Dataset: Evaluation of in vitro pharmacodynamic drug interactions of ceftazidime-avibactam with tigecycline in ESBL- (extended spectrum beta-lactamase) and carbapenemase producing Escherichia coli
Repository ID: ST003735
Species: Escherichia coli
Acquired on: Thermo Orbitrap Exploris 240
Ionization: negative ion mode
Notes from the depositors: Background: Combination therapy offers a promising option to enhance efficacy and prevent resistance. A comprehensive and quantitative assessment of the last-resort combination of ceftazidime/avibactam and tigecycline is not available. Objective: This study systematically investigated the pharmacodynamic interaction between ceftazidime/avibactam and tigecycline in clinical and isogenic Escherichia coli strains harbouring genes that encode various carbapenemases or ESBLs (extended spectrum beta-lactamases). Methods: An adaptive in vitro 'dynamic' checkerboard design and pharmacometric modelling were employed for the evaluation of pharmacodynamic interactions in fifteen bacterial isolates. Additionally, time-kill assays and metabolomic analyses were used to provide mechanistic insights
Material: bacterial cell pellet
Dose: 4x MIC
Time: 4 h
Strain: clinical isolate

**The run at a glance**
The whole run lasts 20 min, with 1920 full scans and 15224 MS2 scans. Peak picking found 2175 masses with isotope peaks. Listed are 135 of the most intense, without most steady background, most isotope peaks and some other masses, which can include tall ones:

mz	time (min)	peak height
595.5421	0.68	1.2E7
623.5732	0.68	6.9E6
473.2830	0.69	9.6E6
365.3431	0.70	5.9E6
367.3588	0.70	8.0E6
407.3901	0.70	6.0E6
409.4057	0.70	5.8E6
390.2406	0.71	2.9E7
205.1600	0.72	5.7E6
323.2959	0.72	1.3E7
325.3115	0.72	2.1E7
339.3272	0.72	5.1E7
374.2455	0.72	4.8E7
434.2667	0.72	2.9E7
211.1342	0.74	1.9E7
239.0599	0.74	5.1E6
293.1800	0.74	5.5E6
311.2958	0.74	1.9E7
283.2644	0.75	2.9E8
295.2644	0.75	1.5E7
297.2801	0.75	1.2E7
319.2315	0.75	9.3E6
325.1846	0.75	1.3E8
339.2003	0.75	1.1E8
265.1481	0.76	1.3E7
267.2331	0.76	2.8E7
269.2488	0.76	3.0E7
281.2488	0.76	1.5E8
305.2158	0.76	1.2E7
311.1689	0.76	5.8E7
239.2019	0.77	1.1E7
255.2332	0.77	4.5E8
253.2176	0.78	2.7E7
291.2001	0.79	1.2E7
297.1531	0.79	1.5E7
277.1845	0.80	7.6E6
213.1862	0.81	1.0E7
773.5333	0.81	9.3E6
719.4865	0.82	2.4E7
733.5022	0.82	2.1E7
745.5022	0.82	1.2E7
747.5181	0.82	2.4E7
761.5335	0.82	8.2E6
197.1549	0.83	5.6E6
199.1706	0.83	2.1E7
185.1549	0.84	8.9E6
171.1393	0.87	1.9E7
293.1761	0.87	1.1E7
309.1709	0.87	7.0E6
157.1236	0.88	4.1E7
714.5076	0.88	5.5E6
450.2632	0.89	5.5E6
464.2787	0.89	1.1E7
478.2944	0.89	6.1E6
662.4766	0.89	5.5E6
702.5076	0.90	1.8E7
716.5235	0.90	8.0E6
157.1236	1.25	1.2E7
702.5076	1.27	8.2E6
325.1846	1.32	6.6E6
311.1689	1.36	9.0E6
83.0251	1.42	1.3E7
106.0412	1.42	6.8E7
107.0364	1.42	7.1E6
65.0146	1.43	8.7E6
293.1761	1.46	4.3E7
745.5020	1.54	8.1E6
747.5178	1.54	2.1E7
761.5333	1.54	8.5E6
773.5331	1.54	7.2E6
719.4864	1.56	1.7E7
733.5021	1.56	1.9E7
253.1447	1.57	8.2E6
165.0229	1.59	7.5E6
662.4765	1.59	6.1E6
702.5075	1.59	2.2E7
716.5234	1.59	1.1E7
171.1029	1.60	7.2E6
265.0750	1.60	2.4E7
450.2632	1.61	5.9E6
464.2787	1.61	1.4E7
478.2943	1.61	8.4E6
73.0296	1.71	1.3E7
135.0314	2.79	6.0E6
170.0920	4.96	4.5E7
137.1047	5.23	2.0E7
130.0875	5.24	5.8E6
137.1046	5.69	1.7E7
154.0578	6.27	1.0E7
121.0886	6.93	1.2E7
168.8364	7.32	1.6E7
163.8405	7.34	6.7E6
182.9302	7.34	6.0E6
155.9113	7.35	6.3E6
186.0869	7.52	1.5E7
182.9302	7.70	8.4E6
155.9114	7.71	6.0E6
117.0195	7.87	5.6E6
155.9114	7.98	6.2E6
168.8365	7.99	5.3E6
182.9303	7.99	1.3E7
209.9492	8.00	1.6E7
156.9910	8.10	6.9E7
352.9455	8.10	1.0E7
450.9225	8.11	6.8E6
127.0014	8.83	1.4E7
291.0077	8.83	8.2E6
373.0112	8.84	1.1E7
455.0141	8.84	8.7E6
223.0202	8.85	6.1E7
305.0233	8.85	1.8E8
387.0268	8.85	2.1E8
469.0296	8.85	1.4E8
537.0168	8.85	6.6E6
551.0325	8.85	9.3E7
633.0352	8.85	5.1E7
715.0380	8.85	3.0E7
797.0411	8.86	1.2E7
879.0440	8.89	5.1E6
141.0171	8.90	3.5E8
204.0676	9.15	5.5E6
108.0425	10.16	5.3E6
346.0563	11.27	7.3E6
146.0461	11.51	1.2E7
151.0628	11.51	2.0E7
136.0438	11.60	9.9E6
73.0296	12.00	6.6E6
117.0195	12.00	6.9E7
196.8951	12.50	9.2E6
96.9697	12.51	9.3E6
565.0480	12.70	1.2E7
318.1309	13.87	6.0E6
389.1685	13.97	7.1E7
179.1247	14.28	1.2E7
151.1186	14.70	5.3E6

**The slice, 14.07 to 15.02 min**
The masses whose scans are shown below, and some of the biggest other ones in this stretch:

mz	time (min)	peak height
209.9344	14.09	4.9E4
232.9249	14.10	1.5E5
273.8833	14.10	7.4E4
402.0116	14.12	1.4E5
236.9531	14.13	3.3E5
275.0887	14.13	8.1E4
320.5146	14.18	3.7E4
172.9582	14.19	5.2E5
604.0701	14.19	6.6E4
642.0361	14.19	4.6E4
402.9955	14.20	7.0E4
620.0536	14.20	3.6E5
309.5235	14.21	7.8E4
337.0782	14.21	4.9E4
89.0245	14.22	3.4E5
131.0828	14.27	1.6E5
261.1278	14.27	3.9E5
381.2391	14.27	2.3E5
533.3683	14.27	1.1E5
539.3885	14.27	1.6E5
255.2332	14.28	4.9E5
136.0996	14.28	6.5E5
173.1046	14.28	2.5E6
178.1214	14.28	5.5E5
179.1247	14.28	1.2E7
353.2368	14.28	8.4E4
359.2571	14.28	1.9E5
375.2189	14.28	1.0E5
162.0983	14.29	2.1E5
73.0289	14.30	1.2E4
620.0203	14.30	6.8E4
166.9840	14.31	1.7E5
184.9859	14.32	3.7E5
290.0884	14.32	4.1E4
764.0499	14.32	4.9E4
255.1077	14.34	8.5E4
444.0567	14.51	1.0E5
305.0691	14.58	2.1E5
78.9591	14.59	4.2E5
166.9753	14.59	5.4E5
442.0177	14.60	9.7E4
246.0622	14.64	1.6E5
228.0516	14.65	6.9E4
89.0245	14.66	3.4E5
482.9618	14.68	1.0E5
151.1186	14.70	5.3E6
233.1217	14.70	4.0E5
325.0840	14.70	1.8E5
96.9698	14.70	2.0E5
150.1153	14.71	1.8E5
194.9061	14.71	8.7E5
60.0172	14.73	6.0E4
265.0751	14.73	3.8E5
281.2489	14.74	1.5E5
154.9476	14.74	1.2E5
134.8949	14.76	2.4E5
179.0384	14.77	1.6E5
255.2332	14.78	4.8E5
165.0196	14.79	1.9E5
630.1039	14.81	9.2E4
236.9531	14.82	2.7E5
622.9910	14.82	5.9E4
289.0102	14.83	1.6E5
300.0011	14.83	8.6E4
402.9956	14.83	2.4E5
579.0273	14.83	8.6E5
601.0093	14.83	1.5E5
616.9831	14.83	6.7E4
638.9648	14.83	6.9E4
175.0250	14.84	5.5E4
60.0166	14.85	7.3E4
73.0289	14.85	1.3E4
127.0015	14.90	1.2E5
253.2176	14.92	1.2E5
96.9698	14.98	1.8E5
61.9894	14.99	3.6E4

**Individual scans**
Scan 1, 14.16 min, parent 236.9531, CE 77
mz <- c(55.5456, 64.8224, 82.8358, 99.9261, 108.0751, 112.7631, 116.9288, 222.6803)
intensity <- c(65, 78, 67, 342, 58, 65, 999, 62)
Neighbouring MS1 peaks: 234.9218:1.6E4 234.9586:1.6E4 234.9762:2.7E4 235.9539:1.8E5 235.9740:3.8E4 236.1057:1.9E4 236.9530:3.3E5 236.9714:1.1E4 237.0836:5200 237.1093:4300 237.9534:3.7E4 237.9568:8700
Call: Likely inorganic or metal-containing ion. This scan alone may not settle the call.

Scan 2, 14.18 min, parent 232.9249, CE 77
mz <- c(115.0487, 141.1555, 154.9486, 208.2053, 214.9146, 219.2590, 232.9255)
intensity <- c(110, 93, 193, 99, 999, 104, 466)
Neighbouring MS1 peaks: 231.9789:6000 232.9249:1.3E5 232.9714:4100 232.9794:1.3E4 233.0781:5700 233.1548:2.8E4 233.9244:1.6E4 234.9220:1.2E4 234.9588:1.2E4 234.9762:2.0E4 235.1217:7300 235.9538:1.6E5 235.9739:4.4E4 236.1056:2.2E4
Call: Likely inorganic or metal-containing ion. This scan alone may not settle the call.

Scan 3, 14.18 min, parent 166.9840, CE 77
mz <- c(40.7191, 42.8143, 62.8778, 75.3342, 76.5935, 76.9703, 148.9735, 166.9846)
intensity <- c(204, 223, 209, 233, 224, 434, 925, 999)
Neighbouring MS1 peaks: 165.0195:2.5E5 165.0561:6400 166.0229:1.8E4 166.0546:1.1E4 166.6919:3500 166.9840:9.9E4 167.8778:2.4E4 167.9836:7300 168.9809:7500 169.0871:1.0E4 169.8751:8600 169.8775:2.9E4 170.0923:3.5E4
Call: Likely inorganic or metal-containing ion.

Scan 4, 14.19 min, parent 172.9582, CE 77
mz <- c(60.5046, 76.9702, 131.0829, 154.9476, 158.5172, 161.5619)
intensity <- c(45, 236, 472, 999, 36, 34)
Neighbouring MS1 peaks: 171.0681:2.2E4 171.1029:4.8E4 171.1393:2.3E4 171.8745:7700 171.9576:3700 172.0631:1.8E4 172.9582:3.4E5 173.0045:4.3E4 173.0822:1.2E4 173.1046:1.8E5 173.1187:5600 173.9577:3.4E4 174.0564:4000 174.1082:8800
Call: Mass differences fit H2O to 154.9476. Ion formula C2H5O5S2-; adduct and structure open. This scan alone may not settle the call.

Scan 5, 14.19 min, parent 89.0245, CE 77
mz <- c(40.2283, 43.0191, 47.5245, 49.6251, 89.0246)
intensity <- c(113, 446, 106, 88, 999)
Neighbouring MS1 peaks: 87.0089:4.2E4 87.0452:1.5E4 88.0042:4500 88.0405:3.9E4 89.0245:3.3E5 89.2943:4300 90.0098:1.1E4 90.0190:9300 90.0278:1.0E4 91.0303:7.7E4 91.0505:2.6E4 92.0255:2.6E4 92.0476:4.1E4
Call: Mass differences fit CH2O2 to 43.0191. Ion formula C3H5O3-; adduct and structure open. This scan alone may not settle the call.

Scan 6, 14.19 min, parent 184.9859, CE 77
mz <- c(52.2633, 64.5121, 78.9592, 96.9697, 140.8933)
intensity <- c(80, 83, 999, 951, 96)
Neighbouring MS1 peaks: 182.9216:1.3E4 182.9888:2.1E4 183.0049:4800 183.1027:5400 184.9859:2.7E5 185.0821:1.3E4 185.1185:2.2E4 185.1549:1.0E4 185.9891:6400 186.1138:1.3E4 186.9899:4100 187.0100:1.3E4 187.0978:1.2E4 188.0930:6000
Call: Fragments: 96.9697 H2O4P-, 78.9592 O3P-. [M-H]- of C3H7O7P; a weak lead is 3-phosphoglyceric acid, O=C(O)C(O)COP(=O)(O)O or something close to it.
Chance of each structure for C3H7O7P [M-H]-: 3-phosphoglyceric acid, O=C(O)C(O)COP(=O)(O)O (47%); 2-phosphoglyceric acid, O=C(O)C(CO)OP(=O)(O)O (21%); (3-hydroperoxy-2-oxopropyl) dihydrogen phosphate, O=C(COO)COP(=O)(O)O (5%); none of these (27%)

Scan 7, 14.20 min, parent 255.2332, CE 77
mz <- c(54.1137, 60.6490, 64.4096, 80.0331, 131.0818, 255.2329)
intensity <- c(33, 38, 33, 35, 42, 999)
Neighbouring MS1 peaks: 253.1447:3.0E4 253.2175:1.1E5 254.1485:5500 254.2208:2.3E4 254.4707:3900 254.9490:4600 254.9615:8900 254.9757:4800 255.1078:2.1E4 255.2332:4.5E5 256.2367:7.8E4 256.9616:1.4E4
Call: Ion formula C16H31O2-; adduct and structure open. This scan alone may not settle the call.

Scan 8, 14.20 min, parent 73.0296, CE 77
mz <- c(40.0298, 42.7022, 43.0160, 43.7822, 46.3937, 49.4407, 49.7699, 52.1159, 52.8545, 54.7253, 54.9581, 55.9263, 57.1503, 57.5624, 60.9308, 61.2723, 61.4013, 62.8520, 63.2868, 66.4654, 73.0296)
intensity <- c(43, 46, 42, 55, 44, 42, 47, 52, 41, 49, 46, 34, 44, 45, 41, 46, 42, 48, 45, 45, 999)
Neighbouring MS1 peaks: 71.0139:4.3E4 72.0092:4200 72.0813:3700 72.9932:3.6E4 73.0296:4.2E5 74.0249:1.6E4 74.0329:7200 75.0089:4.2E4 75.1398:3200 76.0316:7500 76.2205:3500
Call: Ion formula C3H5O2-; adduct and structure open.

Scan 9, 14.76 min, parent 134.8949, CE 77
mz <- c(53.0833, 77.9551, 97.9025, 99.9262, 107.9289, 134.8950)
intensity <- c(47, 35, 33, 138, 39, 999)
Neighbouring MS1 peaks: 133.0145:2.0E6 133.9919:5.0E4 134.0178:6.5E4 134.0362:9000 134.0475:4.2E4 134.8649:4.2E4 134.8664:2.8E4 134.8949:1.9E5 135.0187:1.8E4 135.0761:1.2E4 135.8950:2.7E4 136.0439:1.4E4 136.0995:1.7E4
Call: Likely inorganic or metal-containing ion.

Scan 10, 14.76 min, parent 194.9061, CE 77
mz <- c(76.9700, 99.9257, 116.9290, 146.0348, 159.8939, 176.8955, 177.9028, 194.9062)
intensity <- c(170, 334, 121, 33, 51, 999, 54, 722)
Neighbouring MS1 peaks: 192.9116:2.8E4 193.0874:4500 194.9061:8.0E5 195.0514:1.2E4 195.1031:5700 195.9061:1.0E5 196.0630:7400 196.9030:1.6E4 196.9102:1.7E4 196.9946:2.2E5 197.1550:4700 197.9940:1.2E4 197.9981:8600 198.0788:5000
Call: Likely inorganic or metal-containing ion.

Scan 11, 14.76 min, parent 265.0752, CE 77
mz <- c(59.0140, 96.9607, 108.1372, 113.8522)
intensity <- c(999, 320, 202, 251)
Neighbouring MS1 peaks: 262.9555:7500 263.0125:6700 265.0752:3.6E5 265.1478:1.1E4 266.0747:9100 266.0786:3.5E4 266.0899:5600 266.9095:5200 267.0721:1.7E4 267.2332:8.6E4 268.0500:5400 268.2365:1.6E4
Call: Fragments: 96.9607 HO4S-, 59.0140 C2H3O2-. Best ion formula, uncertain: C10H17O6S-.

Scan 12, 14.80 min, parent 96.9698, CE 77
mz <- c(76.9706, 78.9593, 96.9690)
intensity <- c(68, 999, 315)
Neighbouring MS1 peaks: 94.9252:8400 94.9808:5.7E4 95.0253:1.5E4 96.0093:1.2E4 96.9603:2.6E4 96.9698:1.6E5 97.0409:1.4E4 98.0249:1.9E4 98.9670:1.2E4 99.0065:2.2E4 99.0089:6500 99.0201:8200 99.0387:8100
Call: Mass differences fit H2O to 78.9593. Best ion formula, uncertain: CH2ClO3-. This scan alone may not settle the call.
Chance of each structure for CH3ClO3 [M-H]-: chloromethanetriol, OC(O)(O)Cl (21%); none of these (79%)

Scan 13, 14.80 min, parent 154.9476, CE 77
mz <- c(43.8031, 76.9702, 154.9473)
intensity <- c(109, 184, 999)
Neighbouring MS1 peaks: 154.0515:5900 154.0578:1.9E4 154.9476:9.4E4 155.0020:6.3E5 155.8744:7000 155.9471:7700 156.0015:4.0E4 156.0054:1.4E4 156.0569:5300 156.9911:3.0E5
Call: Best ion formula, uncertain: C2H3O4S2-. This scan alone may not settle the call. The spectrum may be mixed.

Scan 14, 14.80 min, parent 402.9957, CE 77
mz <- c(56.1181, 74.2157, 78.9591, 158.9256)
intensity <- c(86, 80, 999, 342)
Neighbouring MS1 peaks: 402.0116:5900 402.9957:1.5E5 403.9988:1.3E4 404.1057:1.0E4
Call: [M-H]- of C9H14N2O12P2; probably Uridine 5'-diphosphate, O=c1ccn(C2OC(COP(=O)(O)OP(=O)(O)O)C(O)C2O)c(=O)[nH]1 or a near isomer.
Chance of each structure for C9H14N2O12P2 [M-H]-: Uridine 5'-diphosphate, O=c1ccn(C2OC(COP(=O)(O)OP(=O)(O)O)C(O)C2O)c(=O)[nH]1 (24%); O=c1ccn(C2OC(COP(=O)(O)O)C(OP(=O)(O)O)C2O)c(=O)[nH]1 (4%); none of these (72%)

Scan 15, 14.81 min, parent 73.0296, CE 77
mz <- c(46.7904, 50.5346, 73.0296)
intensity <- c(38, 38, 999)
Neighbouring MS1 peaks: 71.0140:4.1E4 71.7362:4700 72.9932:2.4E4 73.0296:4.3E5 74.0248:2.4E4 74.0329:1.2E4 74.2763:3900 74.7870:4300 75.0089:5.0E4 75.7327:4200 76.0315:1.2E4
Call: Ion formula C3H5O2-; adduct and structure open. This scan alone may not settle the call.

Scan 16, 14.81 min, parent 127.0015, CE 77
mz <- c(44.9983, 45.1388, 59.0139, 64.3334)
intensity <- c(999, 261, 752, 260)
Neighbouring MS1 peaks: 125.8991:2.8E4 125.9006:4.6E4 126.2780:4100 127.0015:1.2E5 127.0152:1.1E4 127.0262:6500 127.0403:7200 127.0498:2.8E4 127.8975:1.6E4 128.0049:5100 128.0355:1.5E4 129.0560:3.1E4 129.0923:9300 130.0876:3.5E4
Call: Likely salt cluster ion: C3H4O4Na-.

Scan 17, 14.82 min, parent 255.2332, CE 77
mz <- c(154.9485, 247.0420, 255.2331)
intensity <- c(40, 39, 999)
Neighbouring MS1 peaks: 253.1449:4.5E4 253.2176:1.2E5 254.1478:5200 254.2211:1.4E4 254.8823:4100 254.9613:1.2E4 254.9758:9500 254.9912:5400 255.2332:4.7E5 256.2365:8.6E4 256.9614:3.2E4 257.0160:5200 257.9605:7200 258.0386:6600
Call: Ion formula C16H31O2-; adduct and structure open. This scan alone may not settle the call.

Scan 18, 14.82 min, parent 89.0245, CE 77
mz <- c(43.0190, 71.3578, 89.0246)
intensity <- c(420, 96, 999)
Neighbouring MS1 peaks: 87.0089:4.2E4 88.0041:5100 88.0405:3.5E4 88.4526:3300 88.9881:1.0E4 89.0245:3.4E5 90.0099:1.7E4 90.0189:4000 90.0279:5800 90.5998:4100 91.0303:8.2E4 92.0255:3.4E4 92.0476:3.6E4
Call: Mass differences fit CH2O2 to 43.0190. Ion formula C3H5O3-; adduct and structure open. This scan alone may not settle the call.

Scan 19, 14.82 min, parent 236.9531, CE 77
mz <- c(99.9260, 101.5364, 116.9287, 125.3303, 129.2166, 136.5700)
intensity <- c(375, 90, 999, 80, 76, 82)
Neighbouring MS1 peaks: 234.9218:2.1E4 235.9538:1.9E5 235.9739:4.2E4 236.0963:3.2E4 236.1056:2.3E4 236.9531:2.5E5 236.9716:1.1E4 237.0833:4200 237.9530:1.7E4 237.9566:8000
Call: Likely inorganic or metal-containing ion. This scan alone may not settle the call.

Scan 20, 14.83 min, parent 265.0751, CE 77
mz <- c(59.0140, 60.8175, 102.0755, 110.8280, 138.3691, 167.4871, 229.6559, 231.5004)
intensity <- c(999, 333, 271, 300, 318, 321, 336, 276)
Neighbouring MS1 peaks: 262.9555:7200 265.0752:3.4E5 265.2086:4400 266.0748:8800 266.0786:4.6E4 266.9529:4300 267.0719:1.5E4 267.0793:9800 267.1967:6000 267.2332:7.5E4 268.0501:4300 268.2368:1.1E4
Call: Ion formula C10H17O6S-; adduct and structure open. This scan alone may not settle the call. Much of the strong signal is not assigned to this ion.

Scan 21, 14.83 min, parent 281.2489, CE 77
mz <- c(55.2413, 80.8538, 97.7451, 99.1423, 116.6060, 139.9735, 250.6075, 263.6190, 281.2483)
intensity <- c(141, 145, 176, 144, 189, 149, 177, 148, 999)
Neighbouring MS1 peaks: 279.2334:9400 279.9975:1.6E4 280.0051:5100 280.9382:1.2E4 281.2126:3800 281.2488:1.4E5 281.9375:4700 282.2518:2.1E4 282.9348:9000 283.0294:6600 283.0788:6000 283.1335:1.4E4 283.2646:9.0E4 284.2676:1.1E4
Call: Ion formula C18H33O2-; adduct and structure open. This scan alone may not settle the call. Much of the strong signal is not assigned to this ion.

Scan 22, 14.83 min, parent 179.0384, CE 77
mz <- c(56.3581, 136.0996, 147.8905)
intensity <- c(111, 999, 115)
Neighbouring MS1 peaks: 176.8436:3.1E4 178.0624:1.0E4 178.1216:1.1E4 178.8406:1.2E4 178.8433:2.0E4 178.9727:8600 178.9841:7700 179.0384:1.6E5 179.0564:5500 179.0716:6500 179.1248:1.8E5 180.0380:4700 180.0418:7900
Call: Best ion formula, uncertain: C6H11O4S-. This ion alone may not settle the call. Much of the strong signal is not assigned to this ion. The spectrum may be mixed.

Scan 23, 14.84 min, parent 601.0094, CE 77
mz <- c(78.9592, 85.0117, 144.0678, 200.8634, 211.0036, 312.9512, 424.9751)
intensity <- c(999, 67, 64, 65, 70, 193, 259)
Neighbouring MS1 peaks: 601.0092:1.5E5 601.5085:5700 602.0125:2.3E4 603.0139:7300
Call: [M+Na-2H]- of C15H22N2O18P2; probably Uridine 5'-diphosphoglucuronic acid, O=C(O)C1OC(OP(=O)(O)OP(=O)(O)OCC2OC(n3ccc(=O)[nH]c3=O)C(O)C2O)C(O)C(O)C1O or a near isomer. Likely class: Pyrimidine nucleotides. This ion alone may not settle the call.

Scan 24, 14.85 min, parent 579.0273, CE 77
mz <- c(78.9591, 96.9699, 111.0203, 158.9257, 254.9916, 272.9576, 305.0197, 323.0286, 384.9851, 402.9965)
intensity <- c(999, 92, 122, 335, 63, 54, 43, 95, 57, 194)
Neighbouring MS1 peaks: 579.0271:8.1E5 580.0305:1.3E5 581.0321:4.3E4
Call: Appears at about the same time as scan 23, and together they fit one molecule, C15H22N2O18P2, as [M+Na-2H]- there and [M-H]- here. Uridine 5'-diphosphoglucuronic acid, C15H22N2O18P2, [M-H]-, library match (level 2). SMILES O=C(O)C1OC(OP(=O)(O)OP(=O)(O)OCC2OC(n3ccc(O)nc3=O)C(O)C2O)C(O)C(O)C1O Isomers are not excluded.

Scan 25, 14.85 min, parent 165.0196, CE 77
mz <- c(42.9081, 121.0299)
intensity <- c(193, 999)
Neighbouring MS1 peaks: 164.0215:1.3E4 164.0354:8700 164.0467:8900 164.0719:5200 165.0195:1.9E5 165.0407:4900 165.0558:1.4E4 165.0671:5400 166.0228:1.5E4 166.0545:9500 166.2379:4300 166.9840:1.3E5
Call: Mass differences fit CO2 to 121.0299. Likely formula C8H6O4 ([M-H]-, ion C8H5O4-). This scan alone may not settle the call.

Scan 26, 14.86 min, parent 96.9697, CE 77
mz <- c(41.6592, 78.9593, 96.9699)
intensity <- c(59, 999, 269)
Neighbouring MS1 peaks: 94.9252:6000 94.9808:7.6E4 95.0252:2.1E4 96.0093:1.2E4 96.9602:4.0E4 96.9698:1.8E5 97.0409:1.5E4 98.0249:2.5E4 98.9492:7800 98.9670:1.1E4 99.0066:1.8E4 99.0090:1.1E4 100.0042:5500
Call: Mass differences fit H2O to 78.9593. Best ion formula, uncertain: CH2ClO3-. This scan alone may not settle the call.
Chance of each structure for CH3ClO3 [M-H]-: chloromethanetriol, OC(O)(O)Cl (30%); none of these (70%)

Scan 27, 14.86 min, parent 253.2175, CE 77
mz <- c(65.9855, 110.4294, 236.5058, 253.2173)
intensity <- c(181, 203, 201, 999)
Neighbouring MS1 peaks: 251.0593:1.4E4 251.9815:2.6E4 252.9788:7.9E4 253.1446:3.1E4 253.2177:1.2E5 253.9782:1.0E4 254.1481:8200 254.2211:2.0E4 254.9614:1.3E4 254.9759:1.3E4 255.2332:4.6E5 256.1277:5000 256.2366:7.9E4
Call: Ion formula C16H29O2-; adduct and structure open. This scan alone may not settle the call.

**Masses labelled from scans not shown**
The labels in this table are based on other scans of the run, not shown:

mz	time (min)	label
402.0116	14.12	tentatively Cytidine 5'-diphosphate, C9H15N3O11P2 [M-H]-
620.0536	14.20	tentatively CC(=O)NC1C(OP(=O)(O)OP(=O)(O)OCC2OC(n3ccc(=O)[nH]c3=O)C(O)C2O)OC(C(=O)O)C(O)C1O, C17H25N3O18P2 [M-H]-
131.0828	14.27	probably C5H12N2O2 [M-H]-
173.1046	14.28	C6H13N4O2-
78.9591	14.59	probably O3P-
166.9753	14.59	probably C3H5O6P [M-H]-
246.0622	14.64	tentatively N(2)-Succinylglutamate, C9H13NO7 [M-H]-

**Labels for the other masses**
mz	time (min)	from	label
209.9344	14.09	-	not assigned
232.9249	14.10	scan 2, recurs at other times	probably an inorganic or metal-containing ion (perhaps background, or a peak's tail)
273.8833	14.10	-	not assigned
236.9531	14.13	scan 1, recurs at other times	probably an inorganic or metal-containing ion (perhaps background, or a peak's tail)
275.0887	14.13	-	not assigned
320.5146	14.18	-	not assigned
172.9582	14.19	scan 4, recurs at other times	probably C2H5O5S2- (perhaps background, or a peak's tail)
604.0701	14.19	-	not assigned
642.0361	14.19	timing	probably [M+Na-2H]- of the molecule that gives 620.0536 (C17H25N3O18P2)
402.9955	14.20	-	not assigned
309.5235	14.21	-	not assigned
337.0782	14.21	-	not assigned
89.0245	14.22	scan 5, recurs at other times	probably C3H5O3- (perhaps background, or a peak's tail)
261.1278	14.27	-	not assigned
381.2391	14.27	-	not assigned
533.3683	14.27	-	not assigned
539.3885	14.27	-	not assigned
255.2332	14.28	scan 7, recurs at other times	probably C16H31O2- (perhaps background, or a peak's tail)
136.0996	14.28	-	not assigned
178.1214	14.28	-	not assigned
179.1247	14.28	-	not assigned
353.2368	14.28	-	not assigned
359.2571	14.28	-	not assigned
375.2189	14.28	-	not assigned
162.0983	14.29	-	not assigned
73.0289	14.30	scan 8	probably C3H5O2-
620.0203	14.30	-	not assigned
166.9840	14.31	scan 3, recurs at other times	probably an inorganic or metal-containing ion (perhaps background, or a peak's tail)
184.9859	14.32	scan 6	tentatively 3-phosphoglyceric acid or an isomer, C3H7O7P [M-H]-
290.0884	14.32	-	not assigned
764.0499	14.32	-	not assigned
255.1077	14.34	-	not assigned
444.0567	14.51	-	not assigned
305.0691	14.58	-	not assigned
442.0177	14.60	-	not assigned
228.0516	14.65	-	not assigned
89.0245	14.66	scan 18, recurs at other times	probably C3H5O3- (perhaps background, or a peak's tail)
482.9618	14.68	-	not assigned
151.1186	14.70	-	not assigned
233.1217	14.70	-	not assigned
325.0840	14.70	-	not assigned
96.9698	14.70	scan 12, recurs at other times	tentatively CH2ClO3- (perhaps background, or a peak's tail)
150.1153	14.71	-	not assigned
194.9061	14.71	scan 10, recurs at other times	probably an inorganic or metal-containing ion (perhaps background, or a peak's tail)
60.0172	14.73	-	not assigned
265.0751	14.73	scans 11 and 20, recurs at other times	tentatively C10H17O6S- (perhaps background, or a peak's tail)
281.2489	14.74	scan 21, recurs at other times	probably C18H33O2- (the spectrum may be mixed) (perhaps background, or a peak's tail)
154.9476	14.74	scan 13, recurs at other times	tentatively C2H3O4S2- (the spectrum may be mixed) (perhaps background, or a peak's tail)
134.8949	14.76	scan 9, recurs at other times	probably an inorganic or metal-containing ion (perhaps background, or a peak's tail)
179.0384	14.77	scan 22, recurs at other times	tentatively C6H11O4S- (the spectrum may be mixed) (perhaps background, or a peak's tail)
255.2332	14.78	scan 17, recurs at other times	probably C16H31O2- (perhaps background, or a peak's tail)
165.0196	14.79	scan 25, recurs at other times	probably C8H6O4 [M-H]- (perhaps background, or a peak's tail)
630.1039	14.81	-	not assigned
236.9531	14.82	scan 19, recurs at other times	probably an inorganic or metal-containing ion (perhaps background, or a peak's tail)
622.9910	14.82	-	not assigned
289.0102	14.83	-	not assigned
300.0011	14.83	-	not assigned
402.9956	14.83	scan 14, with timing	likely Uridine 5'-diphosphate or an isomer, C9H14N2O12P2 [M-H]-, though it may just be an in-source fragment of the molecule that gives 579.0273 (putatively Uridine 5'-diphosphoglucuronic acid or an isomer)
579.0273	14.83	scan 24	putatively Uridine 5'-diphosphoglucuronic acid or an isomer, C15H22N2O18P2 [M-H]-
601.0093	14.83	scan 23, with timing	probably [M+Na-2H]- of the molecule that gives 579.0273 (putatively Uridine 5'-diphosphoglucuronic acid or an isomer)
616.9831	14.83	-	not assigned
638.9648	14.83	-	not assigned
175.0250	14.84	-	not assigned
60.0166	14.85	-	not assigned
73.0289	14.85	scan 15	probably C3H5O2-
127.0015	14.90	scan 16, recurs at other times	probably a salt cluster ion (perhaps background, or a peak's tail)
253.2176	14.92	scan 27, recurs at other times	probably C16H29O2- (perhaps background, or a peak's tail)
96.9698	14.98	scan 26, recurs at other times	tentatively CH2ClO3- (perhaps background, or a peak's tail)
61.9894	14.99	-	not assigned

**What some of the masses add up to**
- At 14.20 min, 2 masses probably come from one molecule, tentatively CC(=O)NC1C(OP(=O)(O)OP(=O)(O)OCC2OC(n3ccc(=O)[nH]c3=O)C(O)C2O)OC(C(=O)O)C(O)C1O (C17H25N3O18P2): 620.0536 [M-H]- and 642.0361 [M+Na-2H]-.
- At 14.83 min, 2 masses probably come from one molecule, putatively Uridine 5'-diphosphoglucuronic acid or an isomer (C15H22N2O18P2): 579.0273 [M-H]- and 601.0093 [M+Na-2H]-.